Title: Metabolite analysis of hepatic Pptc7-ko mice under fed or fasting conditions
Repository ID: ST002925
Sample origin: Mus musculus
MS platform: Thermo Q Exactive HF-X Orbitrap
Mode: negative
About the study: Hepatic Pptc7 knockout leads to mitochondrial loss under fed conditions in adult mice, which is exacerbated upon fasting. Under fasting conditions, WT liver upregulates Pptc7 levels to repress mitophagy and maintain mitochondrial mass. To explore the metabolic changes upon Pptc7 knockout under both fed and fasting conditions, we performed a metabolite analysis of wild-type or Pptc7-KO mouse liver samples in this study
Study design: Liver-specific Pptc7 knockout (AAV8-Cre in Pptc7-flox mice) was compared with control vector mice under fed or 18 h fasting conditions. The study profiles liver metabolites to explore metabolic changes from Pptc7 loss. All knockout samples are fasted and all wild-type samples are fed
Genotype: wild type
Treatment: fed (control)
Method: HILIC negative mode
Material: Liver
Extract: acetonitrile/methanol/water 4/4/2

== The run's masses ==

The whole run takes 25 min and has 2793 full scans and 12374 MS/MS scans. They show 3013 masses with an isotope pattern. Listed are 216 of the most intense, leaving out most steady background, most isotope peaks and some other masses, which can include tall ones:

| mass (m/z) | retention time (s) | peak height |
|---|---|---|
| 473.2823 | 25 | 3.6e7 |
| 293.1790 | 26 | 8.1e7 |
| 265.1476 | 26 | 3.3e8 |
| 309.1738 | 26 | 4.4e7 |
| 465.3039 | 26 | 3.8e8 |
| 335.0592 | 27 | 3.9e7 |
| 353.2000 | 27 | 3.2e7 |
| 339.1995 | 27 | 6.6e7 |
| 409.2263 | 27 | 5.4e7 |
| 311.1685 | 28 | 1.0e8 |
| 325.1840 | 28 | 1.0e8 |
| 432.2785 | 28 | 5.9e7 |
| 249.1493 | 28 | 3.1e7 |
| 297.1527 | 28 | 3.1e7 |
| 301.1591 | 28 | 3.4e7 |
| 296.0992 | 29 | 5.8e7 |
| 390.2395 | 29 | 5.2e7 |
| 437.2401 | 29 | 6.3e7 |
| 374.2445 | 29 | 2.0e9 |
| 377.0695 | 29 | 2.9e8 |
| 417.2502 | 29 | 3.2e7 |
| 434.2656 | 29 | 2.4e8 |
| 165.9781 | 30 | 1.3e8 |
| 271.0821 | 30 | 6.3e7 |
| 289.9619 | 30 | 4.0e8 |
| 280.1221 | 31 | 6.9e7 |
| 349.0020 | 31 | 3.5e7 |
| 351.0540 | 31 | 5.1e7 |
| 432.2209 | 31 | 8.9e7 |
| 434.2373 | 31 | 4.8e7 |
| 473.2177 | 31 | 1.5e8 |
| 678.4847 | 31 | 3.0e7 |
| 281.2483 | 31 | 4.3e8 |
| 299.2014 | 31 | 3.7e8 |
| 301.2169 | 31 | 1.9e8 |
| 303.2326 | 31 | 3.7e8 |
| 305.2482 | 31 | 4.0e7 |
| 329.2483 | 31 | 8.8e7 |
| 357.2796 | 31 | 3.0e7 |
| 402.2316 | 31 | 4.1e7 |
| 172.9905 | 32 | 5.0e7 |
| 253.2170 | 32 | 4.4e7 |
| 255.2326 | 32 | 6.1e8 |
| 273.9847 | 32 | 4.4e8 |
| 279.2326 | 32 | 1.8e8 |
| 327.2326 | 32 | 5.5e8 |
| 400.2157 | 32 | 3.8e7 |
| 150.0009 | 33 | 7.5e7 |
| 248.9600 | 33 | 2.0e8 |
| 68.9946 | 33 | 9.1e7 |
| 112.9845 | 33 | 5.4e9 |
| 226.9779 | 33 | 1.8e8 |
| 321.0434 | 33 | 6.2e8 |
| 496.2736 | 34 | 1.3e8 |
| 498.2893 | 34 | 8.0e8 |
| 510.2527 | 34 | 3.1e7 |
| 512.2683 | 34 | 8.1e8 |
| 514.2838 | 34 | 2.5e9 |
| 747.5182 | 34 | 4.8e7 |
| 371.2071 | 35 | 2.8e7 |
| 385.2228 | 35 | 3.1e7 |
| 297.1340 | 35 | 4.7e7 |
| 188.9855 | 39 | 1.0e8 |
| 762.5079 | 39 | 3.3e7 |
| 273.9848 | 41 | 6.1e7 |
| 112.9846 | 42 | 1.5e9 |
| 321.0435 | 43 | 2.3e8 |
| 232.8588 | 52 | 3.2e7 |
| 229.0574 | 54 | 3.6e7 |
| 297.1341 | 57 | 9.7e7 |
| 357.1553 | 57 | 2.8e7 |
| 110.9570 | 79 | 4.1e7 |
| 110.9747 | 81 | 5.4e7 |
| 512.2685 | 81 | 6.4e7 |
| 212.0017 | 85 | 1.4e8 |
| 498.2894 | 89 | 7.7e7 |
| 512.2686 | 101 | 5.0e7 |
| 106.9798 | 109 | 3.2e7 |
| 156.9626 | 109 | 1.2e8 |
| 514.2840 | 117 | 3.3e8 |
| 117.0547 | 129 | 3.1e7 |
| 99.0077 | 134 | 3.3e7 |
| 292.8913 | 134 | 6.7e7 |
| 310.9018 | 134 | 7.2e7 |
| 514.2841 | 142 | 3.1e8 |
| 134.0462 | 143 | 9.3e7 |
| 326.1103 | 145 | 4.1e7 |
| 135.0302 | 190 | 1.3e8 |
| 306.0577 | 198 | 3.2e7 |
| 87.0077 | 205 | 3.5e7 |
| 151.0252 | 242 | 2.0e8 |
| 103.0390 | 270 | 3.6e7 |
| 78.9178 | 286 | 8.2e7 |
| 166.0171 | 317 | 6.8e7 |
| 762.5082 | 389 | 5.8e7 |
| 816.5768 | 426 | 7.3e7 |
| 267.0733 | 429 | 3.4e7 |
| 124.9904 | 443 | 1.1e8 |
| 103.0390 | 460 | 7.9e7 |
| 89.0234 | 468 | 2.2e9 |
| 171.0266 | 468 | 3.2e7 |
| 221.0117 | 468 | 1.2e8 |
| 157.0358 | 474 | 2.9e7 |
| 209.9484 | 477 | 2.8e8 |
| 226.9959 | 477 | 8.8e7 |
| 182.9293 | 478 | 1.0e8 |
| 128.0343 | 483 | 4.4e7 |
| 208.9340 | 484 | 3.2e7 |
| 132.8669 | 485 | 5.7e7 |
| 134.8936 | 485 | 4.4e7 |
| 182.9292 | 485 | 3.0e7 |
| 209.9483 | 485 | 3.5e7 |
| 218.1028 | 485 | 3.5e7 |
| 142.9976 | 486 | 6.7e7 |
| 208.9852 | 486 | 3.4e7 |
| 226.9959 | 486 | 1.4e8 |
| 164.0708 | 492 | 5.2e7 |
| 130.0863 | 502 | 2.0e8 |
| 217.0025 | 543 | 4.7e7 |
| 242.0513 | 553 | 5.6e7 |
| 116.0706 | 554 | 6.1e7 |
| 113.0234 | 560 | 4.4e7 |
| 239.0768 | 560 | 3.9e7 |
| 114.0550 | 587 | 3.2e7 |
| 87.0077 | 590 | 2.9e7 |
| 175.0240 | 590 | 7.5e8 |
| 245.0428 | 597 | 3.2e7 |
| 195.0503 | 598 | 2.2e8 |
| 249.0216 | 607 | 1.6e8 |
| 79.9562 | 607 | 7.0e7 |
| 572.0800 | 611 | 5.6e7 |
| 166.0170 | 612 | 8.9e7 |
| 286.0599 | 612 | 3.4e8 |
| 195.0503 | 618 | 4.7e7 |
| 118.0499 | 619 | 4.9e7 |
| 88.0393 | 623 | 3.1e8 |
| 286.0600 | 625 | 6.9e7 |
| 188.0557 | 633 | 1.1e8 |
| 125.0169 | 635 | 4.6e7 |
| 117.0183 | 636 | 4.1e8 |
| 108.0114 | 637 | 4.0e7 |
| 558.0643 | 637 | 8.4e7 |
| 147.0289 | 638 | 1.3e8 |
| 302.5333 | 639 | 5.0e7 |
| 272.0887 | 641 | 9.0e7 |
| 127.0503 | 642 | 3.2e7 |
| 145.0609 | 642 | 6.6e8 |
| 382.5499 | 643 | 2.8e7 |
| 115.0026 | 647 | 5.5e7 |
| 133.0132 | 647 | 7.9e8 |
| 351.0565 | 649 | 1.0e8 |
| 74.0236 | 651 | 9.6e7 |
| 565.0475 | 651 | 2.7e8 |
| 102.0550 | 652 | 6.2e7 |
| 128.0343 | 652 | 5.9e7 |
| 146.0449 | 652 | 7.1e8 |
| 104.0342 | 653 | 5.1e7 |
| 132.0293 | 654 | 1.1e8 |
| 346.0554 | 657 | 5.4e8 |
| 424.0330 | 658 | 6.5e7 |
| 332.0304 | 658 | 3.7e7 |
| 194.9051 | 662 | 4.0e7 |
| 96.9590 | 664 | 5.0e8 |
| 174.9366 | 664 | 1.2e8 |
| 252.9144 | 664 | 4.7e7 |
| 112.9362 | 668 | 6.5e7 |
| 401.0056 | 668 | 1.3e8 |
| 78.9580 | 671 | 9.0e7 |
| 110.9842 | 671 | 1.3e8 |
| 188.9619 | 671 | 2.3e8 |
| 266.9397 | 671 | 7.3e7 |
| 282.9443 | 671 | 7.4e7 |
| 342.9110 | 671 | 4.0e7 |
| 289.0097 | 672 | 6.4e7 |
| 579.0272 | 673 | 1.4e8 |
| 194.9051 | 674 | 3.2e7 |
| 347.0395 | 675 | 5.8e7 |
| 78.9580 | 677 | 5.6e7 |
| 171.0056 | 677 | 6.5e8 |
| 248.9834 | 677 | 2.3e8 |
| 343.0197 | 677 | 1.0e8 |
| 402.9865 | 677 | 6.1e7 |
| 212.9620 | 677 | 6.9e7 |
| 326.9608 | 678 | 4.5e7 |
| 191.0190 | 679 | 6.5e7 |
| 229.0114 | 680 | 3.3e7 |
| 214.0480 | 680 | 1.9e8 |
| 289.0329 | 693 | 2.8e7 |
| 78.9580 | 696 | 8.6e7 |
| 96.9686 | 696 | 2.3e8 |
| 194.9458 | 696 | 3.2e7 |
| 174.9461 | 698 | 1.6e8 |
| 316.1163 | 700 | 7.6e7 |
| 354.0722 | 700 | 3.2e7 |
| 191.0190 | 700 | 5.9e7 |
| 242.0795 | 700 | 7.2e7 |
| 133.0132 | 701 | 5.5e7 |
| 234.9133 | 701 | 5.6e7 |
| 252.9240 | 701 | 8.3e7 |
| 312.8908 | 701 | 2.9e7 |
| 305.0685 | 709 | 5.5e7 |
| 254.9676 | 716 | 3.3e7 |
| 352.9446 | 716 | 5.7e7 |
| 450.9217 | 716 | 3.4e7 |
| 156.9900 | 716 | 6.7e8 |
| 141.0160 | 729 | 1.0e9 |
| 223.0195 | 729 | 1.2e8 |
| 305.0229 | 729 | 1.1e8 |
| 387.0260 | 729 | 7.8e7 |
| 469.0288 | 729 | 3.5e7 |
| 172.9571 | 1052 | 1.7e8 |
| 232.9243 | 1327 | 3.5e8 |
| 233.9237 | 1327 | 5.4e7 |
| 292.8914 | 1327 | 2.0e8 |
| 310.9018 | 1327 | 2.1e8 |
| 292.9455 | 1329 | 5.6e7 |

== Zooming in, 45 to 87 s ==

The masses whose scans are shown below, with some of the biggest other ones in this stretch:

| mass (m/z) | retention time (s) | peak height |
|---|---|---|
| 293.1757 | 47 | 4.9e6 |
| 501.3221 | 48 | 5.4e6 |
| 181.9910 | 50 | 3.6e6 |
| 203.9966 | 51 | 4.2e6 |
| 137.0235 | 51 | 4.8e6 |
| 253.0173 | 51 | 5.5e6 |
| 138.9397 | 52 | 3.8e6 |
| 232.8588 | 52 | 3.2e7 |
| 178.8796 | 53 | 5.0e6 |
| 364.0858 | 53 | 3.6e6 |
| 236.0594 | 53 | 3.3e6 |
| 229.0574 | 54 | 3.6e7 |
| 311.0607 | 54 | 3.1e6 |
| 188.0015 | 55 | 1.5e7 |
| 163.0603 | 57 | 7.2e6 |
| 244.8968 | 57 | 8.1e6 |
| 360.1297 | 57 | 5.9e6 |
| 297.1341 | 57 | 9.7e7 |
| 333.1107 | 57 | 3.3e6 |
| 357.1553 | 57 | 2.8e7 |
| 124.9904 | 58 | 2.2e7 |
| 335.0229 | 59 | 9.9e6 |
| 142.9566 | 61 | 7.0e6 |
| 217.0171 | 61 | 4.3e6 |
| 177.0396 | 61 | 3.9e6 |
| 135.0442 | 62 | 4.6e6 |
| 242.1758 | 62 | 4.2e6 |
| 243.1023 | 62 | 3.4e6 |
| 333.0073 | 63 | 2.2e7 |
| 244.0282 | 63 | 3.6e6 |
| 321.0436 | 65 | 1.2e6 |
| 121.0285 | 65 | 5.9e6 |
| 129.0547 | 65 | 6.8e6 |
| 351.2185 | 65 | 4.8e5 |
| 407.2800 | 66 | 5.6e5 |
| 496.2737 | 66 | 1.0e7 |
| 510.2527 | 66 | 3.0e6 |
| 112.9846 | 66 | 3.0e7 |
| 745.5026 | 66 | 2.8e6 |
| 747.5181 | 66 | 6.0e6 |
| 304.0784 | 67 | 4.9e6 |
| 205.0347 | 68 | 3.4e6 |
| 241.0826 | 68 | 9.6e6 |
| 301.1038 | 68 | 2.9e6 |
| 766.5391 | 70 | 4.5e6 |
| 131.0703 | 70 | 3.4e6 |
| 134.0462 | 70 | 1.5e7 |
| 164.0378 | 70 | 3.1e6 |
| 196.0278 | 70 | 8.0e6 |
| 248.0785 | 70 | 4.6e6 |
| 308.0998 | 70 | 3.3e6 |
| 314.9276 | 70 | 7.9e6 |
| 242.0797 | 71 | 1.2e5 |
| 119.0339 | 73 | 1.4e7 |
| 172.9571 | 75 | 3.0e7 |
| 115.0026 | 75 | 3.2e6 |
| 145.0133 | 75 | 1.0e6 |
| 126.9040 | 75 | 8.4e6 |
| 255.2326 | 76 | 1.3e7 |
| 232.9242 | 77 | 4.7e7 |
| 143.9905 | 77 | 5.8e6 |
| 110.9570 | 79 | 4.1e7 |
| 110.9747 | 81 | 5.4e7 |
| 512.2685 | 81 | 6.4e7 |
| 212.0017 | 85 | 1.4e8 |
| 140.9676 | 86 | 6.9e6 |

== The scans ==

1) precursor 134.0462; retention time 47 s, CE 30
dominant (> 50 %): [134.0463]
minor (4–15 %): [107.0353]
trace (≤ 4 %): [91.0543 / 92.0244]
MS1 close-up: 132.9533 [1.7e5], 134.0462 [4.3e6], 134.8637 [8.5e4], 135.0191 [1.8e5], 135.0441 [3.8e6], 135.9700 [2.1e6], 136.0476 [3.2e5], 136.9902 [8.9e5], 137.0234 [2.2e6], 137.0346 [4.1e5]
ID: Ion formula C5H4N5-; adduct and structure open. (p = 1.00).
Peak assignments: 134.0463 C5H4N5- precursor; 107.0353 C4H3N4- loss of HCN; 92.0244 C4H2N3- loss of CH2N2

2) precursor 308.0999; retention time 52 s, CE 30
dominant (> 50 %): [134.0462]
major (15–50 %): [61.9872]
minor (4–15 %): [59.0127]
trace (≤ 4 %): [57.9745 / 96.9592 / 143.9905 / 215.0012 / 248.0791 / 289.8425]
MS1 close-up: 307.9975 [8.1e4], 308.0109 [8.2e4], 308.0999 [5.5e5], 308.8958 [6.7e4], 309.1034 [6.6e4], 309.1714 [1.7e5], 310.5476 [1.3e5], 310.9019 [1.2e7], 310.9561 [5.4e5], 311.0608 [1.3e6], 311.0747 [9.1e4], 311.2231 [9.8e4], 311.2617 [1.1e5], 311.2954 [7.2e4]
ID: Ion formula C12H14N5O5-; adduct and structure open. (p = 0.99). Likely class: Purine nucleosides.
Peak assignments: 134.0462 C5H4N5-; 59.0127 C2H3O2-

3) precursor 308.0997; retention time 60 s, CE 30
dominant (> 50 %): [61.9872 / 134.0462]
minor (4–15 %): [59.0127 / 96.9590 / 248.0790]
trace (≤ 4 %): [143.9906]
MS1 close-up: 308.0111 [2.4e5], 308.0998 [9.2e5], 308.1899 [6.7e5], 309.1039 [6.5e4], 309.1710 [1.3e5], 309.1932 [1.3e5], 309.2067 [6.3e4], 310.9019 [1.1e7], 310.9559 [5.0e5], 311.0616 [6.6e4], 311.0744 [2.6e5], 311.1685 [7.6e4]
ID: Ion formula C12H14N5O5-; adduct and structure open. (p = 0.99). Likely class: Purine nucleosides.
Peak assignments: 134.0462 C5H4N5-; 59.0127 C2H3O2-

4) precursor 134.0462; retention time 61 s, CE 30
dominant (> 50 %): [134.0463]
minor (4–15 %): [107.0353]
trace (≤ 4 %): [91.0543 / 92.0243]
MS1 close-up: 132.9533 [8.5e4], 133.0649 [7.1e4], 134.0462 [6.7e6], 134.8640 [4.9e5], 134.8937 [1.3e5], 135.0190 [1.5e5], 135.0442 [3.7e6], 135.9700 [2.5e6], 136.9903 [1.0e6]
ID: Likely Adenine, Nc1nc[nH]c2ncnc1-2 (C5H5N5, [M-H]-). (p = 0.74).
Peak assignments: 134.0463 C5H4N5- precursor; 107.0353 C4H3N4- loss of HCN; 92.0243 C4H2N3- loss of CH2N2
Ranked candidates for C5H5N5 [M-H]-: Adenine, Nc1nc[nH]c2ncnc1-2, p=0.74; 1,6-dihydroimidazo[4,5-e][1,2,4]triazepine, C1=NNC=Nc2nc[nH]c21, p=0.07; 2-Aminopurine, Nc1ncc2[nH]cnc2n1, p=0.05; 3H-imidazo[4,5-b]pyrazin-5-amine, Nc1cnc2nc[nH]c2n1, p=0.05; none of these, p=0.09

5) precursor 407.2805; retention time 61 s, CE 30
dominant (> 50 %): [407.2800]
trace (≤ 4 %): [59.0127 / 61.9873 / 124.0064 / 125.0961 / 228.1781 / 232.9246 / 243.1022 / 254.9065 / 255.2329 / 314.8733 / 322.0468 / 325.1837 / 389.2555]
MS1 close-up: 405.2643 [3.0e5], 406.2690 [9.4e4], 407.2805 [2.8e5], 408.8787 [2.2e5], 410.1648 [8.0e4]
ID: Ion formula probably C24H39O5-. This scan alone may not settle the call.

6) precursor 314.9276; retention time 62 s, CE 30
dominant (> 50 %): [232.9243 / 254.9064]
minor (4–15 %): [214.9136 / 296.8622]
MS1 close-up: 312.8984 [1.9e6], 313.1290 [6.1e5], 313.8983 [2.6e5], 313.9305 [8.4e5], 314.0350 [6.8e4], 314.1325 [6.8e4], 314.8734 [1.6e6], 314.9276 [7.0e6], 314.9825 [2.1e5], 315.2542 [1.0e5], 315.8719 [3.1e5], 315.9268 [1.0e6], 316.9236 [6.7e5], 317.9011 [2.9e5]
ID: Reads as inorganic or metal-containing ion. (p = 0.80)

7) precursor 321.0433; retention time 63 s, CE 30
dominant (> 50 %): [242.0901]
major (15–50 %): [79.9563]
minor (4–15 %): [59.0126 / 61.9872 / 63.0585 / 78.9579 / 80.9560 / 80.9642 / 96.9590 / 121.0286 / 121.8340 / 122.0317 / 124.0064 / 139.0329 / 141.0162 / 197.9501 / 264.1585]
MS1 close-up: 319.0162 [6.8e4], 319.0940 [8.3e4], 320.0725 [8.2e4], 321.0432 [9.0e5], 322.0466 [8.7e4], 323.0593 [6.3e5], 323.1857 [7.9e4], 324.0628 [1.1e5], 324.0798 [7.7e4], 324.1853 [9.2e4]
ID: Ion formula probably C15H13O6S-. This scan alone may not settle the call. Much of the strong signal is not assigned to this ion.

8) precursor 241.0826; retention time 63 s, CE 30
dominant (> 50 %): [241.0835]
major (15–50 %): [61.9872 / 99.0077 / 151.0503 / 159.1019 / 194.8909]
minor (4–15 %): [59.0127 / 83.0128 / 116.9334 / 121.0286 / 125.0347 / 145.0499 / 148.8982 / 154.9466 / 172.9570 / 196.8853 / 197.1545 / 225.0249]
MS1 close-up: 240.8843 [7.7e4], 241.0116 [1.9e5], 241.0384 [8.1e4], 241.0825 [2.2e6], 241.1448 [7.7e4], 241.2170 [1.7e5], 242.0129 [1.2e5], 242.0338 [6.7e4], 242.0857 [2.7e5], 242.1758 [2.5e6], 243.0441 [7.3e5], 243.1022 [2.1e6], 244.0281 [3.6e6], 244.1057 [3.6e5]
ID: No annotation.

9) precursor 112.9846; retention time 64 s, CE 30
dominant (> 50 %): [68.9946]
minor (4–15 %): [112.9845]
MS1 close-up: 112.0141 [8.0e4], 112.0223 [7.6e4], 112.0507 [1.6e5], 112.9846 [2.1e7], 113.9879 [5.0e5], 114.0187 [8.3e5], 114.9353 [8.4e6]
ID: Likely Trifluoroacetic acid, O=C(O)C(F)(F)F (C2HF3O2, [M-H]-). (p = 0.78). Likely class: Carboxylic acids and derivatives. This scan alone may not settle the call.
Peak assignments: 112.9845 C2F3O2- precursor; 68.9946 CF3- loss of CO2
Ranked candidates for C2HF3O2 [M-H]-: Trifluoroacetic acid, O=C(O)C(F)(F)F, p=0.78; none of these, p=0.22

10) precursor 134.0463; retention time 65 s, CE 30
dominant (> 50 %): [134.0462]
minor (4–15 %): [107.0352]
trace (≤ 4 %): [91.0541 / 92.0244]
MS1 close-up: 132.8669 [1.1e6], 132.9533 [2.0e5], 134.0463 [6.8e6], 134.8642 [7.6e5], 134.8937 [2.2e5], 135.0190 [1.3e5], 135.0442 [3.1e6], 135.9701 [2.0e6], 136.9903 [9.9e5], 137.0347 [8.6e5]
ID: Likely Adenine, Nc1nc[nH]c2ncnc1-2 (C5H5N5, [M-H]-). (p = 0.74).
Peak assignments: 134.0462 C5H4N5- precursor; 107.0352 C4H3N4- loss of HCN; 92.0244 C4H2N3- loss of CH2N2
Ranked candidates for C5H5N5 [M-H]-: Adenine, Nc1nc[nH]c2ncnc1-2, p=0.74; 1,6-dihydroimidazo[4,5-e][1,2,4]triazepine, C1=NNC=Nc2nc[nH]c21, p=0.07; 2-Aminopurine, Nc1ncc2[nH]cnc2n1, p=0.05; 3H-imidazo[4,5-b]pyrazin-5-amine, Nc1cnc2nc[nH]c2n1, p=0.05; none of these, p=0.09

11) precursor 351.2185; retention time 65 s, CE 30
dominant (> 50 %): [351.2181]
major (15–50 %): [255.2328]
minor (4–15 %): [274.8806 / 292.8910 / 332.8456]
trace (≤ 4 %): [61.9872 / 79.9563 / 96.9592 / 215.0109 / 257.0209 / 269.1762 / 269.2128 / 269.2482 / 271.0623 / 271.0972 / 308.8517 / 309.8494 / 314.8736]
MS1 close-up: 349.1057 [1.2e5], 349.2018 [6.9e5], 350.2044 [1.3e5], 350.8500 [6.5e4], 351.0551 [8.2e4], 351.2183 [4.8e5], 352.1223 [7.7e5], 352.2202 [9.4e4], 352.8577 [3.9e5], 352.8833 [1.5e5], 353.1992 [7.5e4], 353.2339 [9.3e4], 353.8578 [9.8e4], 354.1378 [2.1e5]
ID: Tentative formulas, best first: C20H31O5-, score 0.60.

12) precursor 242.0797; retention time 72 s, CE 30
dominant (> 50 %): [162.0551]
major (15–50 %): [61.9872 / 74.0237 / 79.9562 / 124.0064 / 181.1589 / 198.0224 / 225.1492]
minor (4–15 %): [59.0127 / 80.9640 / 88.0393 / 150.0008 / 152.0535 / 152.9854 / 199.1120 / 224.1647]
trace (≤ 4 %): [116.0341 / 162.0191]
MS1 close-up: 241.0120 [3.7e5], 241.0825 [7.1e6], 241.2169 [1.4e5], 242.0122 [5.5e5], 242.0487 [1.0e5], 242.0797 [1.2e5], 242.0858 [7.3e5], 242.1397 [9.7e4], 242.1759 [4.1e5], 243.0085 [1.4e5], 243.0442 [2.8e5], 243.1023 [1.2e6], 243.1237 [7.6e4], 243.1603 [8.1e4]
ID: Unknown. The spectrum may be mixed.

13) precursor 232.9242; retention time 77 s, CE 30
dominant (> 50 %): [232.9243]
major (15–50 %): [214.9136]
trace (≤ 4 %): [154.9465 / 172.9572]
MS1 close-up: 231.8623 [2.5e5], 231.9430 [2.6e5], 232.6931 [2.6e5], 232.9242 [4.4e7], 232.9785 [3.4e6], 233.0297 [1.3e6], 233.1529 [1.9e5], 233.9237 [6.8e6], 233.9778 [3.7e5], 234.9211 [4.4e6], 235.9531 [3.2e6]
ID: Reads as inorganic or metal-containing ion. (p = 0.80)

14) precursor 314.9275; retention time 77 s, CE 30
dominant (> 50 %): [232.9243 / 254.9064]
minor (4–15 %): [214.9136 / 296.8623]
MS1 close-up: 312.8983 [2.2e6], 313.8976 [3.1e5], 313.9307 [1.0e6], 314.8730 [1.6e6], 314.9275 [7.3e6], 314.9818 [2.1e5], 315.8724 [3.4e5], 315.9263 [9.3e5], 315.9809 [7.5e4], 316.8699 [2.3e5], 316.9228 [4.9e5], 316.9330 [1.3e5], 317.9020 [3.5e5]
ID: Reads as inorganic or metal-containing ion. (p = 0.80)

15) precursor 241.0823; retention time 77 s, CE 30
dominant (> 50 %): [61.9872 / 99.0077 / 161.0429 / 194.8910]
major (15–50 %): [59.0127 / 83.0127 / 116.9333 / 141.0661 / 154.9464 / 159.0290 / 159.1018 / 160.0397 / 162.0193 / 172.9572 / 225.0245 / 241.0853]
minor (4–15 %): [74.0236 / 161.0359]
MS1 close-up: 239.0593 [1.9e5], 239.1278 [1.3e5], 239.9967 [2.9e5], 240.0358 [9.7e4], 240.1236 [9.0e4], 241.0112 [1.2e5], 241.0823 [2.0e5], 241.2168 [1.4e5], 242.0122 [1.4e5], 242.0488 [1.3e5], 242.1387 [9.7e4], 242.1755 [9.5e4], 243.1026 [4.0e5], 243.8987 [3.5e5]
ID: Ion formula C10H13N2O5-; adduct and structure open. The spectrum may be mixed.

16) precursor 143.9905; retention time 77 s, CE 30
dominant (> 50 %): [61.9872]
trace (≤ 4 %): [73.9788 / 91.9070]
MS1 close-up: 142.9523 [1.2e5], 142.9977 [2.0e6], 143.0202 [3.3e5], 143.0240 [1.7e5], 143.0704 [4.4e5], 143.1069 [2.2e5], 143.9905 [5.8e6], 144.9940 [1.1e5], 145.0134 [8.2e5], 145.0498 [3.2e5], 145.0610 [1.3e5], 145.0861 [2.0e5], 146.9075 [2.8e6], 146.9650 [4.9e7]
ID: Reads as salt cluster ion (C2H3NO5Na-). This scan alone may not settle the call. (p = 0.92)

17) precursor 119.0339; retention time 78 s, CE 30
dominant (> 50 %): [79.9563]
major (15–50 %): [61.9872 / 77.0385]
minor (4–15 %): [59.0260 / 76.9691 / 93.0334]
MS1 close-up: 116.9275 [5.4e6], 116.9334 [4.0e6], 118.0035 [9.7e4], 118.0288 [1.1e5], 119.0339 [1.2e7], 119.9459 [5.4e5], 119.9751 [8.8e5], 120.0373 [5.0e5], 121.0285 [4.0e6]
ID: Ion formula probably C4H7O4-. This scan alone may not settle the call. Much of the strong signal is not assigned to this ion.

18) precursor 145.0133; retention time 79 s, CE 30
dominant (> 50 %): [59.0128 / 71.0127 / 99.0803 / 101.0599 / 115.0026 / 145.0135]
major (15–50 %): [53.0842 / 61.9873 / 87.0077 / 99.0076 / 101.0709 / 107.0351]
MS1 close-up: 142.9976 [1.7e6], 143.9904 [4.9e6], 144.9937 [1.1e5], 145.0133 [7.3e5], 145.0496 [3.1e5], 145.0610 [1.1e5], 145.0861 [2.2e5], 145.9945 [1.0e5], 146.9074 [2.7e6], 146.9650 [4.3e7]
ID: Ion formula C5H5O5-; adduct and structure open. (p = 0.91) The spectrum may be mixed.
Peak assignments: 145.0135 C5H5O5- precursor; 115.0026 C4H3O4- loss of CH2O; 99.0076 C4H3O3- loss of CH2O2; 87.0077 C3H3O3- loss of C2H2O2; 71.0127 C3H3O2- loss of C2H2O3; 59.0128 C2H3O2- loss of C3H2O3

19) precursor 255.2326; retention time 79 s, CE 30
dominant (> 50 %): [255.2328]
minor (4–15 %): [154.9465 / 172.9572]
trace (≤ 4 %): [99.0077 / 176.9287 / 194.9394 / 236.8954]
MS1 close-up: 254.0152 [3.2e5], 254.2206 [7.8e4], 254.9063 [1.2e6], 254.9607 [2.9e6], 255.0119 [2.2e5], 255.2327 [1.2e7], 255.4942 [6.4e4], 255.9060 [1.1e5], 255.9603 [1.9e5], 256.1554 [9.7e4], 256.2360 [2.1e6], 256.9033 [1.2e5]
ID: Ion C16H31O2-, likely [M-H]- of C16H32O2; structure open.

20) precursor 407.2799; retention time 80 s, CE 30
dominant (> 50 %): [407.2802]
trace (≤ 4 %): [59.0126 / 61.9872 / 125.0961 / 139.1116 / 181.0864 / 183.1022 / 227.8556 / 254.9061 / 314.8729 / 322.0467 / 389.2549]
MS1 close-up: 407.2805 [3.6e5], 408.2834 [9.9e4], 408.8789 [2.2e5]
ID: Ion formula probably C24H39O5-. This scan alone may not settle the call.

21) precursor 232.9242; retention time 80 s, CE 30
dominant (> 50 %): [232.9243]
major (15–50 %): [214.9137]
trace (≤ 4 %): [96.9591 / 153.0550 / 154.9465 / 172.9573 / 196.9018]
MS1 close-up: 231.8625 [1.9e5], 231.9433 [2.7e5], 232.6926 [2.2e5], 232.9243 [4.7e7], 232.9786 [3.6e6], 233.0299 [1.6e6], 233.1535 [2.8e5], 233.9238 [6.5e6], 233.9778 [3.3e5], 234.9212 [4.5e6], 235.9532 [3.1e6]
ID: Reads as inorganic or metal-containing ion. (p = 0.80)

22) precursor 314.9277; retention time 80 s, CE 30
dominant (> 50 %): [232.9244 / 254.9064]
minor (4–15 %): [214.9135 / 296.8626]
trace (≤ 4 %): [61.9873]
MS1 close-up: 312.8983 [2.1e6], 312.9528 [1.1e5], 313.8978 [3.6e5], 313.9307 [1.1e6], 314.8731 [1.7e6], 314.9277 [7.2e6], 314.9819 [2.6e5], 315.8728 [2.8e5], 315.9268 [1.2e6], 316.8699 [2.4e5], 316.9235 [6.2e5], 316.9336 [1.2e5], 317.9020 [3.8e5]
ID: Reads as inorganic or metal-containing ion. (p = 0.80)

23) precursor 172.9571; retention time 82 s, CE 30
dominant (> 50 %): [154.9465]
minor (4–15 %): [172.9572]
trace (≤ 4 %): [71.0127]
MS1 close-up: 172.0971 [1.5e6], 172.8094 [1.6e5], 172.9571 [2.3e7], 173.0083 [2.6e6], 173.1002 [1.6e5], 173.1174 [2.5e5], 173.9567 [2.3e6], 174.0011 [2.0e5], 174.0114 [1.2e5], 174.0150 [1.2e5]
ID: Reads as inorganic or metal-containing ion. (p = 0.80)

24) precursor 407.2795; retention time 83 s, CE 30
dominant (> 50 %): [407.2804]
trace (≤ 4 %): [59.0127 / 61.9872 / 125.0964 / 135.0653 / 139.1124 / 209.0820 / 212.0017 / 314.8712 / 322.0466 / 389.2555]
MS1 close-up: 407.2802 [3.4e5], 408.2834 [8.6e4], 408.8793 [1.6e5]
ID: Ion formula probably C24H39O5-. This scan alone may not settle the call.

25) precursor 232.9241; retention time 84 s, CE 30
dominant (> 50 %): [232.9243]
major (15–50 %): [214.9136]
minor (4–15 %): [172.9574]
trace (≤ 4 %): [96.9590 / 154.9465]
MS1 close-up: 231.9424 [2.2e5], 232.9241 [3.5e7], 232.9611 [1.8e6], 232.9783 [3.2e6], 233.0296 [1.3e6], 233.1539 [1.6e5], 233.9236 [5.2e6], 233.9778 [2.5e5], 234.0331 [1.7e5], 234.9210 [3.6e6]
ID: Reads as inorganic or metal-containing ion. (p = 0.80)

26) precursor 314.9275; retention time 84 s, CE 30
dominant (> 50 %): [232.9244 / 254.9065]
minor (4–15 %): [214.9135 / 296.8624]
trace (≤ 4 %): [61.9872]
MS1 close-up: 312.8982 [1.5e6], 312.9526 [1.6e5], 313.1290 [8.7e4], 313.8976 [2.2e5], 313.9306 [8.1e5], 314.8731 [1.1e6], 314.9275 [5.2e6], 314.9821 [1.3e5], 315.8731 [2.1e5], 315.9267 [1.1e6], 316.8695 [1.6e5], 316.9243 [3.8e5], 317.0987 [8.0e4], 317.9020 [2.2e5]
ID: Reads as inorganic or metal-containing ion. (p = 0.80)

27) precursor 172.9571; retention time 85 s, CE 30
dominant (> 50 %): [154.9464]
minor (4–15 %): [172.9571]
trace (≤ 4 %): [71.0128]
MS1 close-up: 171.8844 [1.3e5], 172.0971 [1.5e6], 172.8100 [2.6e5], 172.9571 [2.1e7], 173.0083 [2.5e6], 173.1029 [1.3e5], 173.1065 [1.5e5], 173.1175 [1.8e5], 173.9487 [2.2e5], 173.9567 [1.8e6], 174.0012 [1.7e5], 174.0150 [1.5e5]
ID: Reads as inorganic or metal-containing ion. (p = 0.80)

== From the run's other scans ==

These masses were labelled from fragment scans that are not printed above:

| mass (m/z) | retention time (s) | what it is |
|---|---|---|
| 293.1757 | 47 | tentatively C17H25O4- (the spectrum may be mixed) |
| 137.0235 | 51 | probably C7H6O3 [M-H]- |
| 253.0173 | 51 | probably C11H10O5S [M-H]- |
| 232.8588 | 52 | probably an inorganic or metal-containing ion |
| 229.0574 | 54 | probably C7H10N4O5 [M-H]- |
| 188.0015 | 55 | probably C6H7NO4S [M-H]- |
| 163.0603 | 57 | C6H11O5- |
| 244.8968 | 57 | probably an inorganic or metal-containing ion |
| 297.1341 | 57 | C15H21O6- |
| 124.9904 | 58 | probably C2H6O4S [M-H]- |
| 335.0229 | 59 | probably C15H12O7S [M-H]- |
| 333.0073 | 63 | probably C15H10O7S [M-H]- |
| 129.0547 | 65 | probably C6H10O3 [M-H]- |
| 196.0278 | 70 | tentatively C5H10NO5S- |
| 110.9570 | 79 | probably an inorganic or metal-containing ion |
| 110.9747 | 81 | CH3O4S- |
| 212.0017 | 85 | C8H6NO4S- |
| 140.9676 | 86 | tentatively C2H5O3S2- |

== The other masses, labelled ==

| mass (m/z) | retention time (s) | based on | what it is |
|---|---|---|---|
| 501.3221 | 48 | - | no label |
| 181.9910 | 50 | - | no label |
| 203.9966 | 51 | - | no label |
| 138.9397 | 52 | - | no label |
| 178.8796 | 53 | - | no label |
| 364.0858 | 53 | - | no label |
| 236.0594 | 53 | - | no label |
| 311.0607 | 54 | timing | probably [M-H+CH3COONa]- of the molecule that gives 229.0574 (C7H10N4O5) |
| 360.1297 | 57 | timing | probably [M+NO3]- of the molecule that gives 297.1341 (C15H22O6) |
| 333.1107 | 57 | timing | probably [M+Cl]- of the molecule that gives 297.1341 (C15H22O6) |
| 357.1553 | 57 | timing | probably [M+CH3COO]- of the molecule that gives 297.1341 (C15H22O6) |
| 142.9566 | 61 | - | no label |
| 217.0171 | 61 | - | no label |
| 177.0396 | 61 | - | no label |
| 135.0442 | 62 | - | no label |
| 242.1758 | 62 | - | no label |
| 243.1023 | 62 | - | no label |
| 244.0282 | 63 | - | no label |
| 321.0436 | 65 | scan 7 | tentatively C15H13O6S- (the spectrum may be mixed) |
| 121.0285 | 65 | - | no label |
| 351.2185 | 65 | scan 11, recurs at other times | no label (perhaps background, or a peak's tail) |
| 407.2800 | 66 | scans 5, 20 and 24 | tentatively C24H39O5- |
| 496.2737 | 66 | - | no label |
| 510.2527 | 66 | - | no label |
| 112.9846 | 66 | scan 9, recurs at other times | likely Trifluoroacetic acid, C2HF3O2 [M-H]-, usually a lab contaminant (perhaps background, or a peak's tail) |
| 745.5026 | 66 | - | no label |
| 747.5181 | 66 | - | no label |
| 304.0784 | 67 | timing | probably [M+NO3]- of the molecule that gives 241.0826 (C10H14N2O5) |
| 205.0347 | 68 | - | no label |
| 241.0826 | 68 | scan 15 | probably C10H13N2O5- (the spectrum may be mixed), which with 301.1038 and 304.0784 fits [M-H]- of C10H14N2O5 |
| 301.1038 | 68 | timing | probably [M+CH3COO]- of the molecule that gives 241.0826 (C10H14N2O5) |
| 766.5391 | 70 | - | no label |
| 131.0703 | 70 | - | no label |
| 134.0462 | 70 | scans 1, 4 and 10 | likely Adenine, C5H5N5 [M-H]- |
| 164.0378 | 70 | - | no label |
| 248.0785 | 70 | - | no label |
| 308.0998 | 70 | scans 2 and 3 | C12H14N5O5- |
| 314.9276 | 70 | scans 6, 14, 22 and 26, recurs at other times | probably an inorganic or metal-containing ion (perhaps background, or a peak's tail) |
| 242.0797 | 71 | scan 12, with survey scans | probably an isotope peak of 241.0826 |
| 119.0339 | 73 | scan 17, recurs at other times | tentatively C4H7O4- (the spectrum may be mixed) (perhaps background, or a peak's tail) |
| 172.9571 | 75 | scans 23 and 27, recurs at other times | probably an inorganic or metal-containing ion (perhaps background, or a peak's tail) |
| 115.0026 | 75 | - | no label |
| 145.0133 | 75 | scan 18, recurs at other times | C5H5O5- (the spectrum may be mixed) (perhaps background, or a peak's tail) |
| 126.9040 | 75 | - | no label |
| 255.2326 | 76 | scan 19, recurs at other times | probably C16H32O2 [M-H]- (perhaps background, or a peak's tail) |
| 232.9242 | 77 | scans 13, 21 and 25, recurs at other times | probably an inorganic or metal-containing ion (perhaps background, or a peak's tail) |
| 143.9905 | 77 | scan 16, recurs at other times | probably a salt cluster ion (perhaps background, or a peak's tail) |
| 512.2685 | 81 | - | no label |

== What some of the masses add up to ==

- At 54 s, 2 masses probably come from one molecule, C7H10N4O5: 229.0574 [M-H]- and 311.0607 [M-H+CH3COONa]-.
- At 57 s, 4 masses probably come from one molecule, C15H22O6: 297.1341 [M-H]-, 357.1553 [M+CH3COO]-, 333.1107 [M+Cl]- and 360.1297 [M+NO3]-.
- At 68 s, 3 masses probably come from one molecule, C10H14N2O5: 241.0826 [M-H]-, 301.1038 [M+CH3COO]- and 304.0784 [M+NO3]-.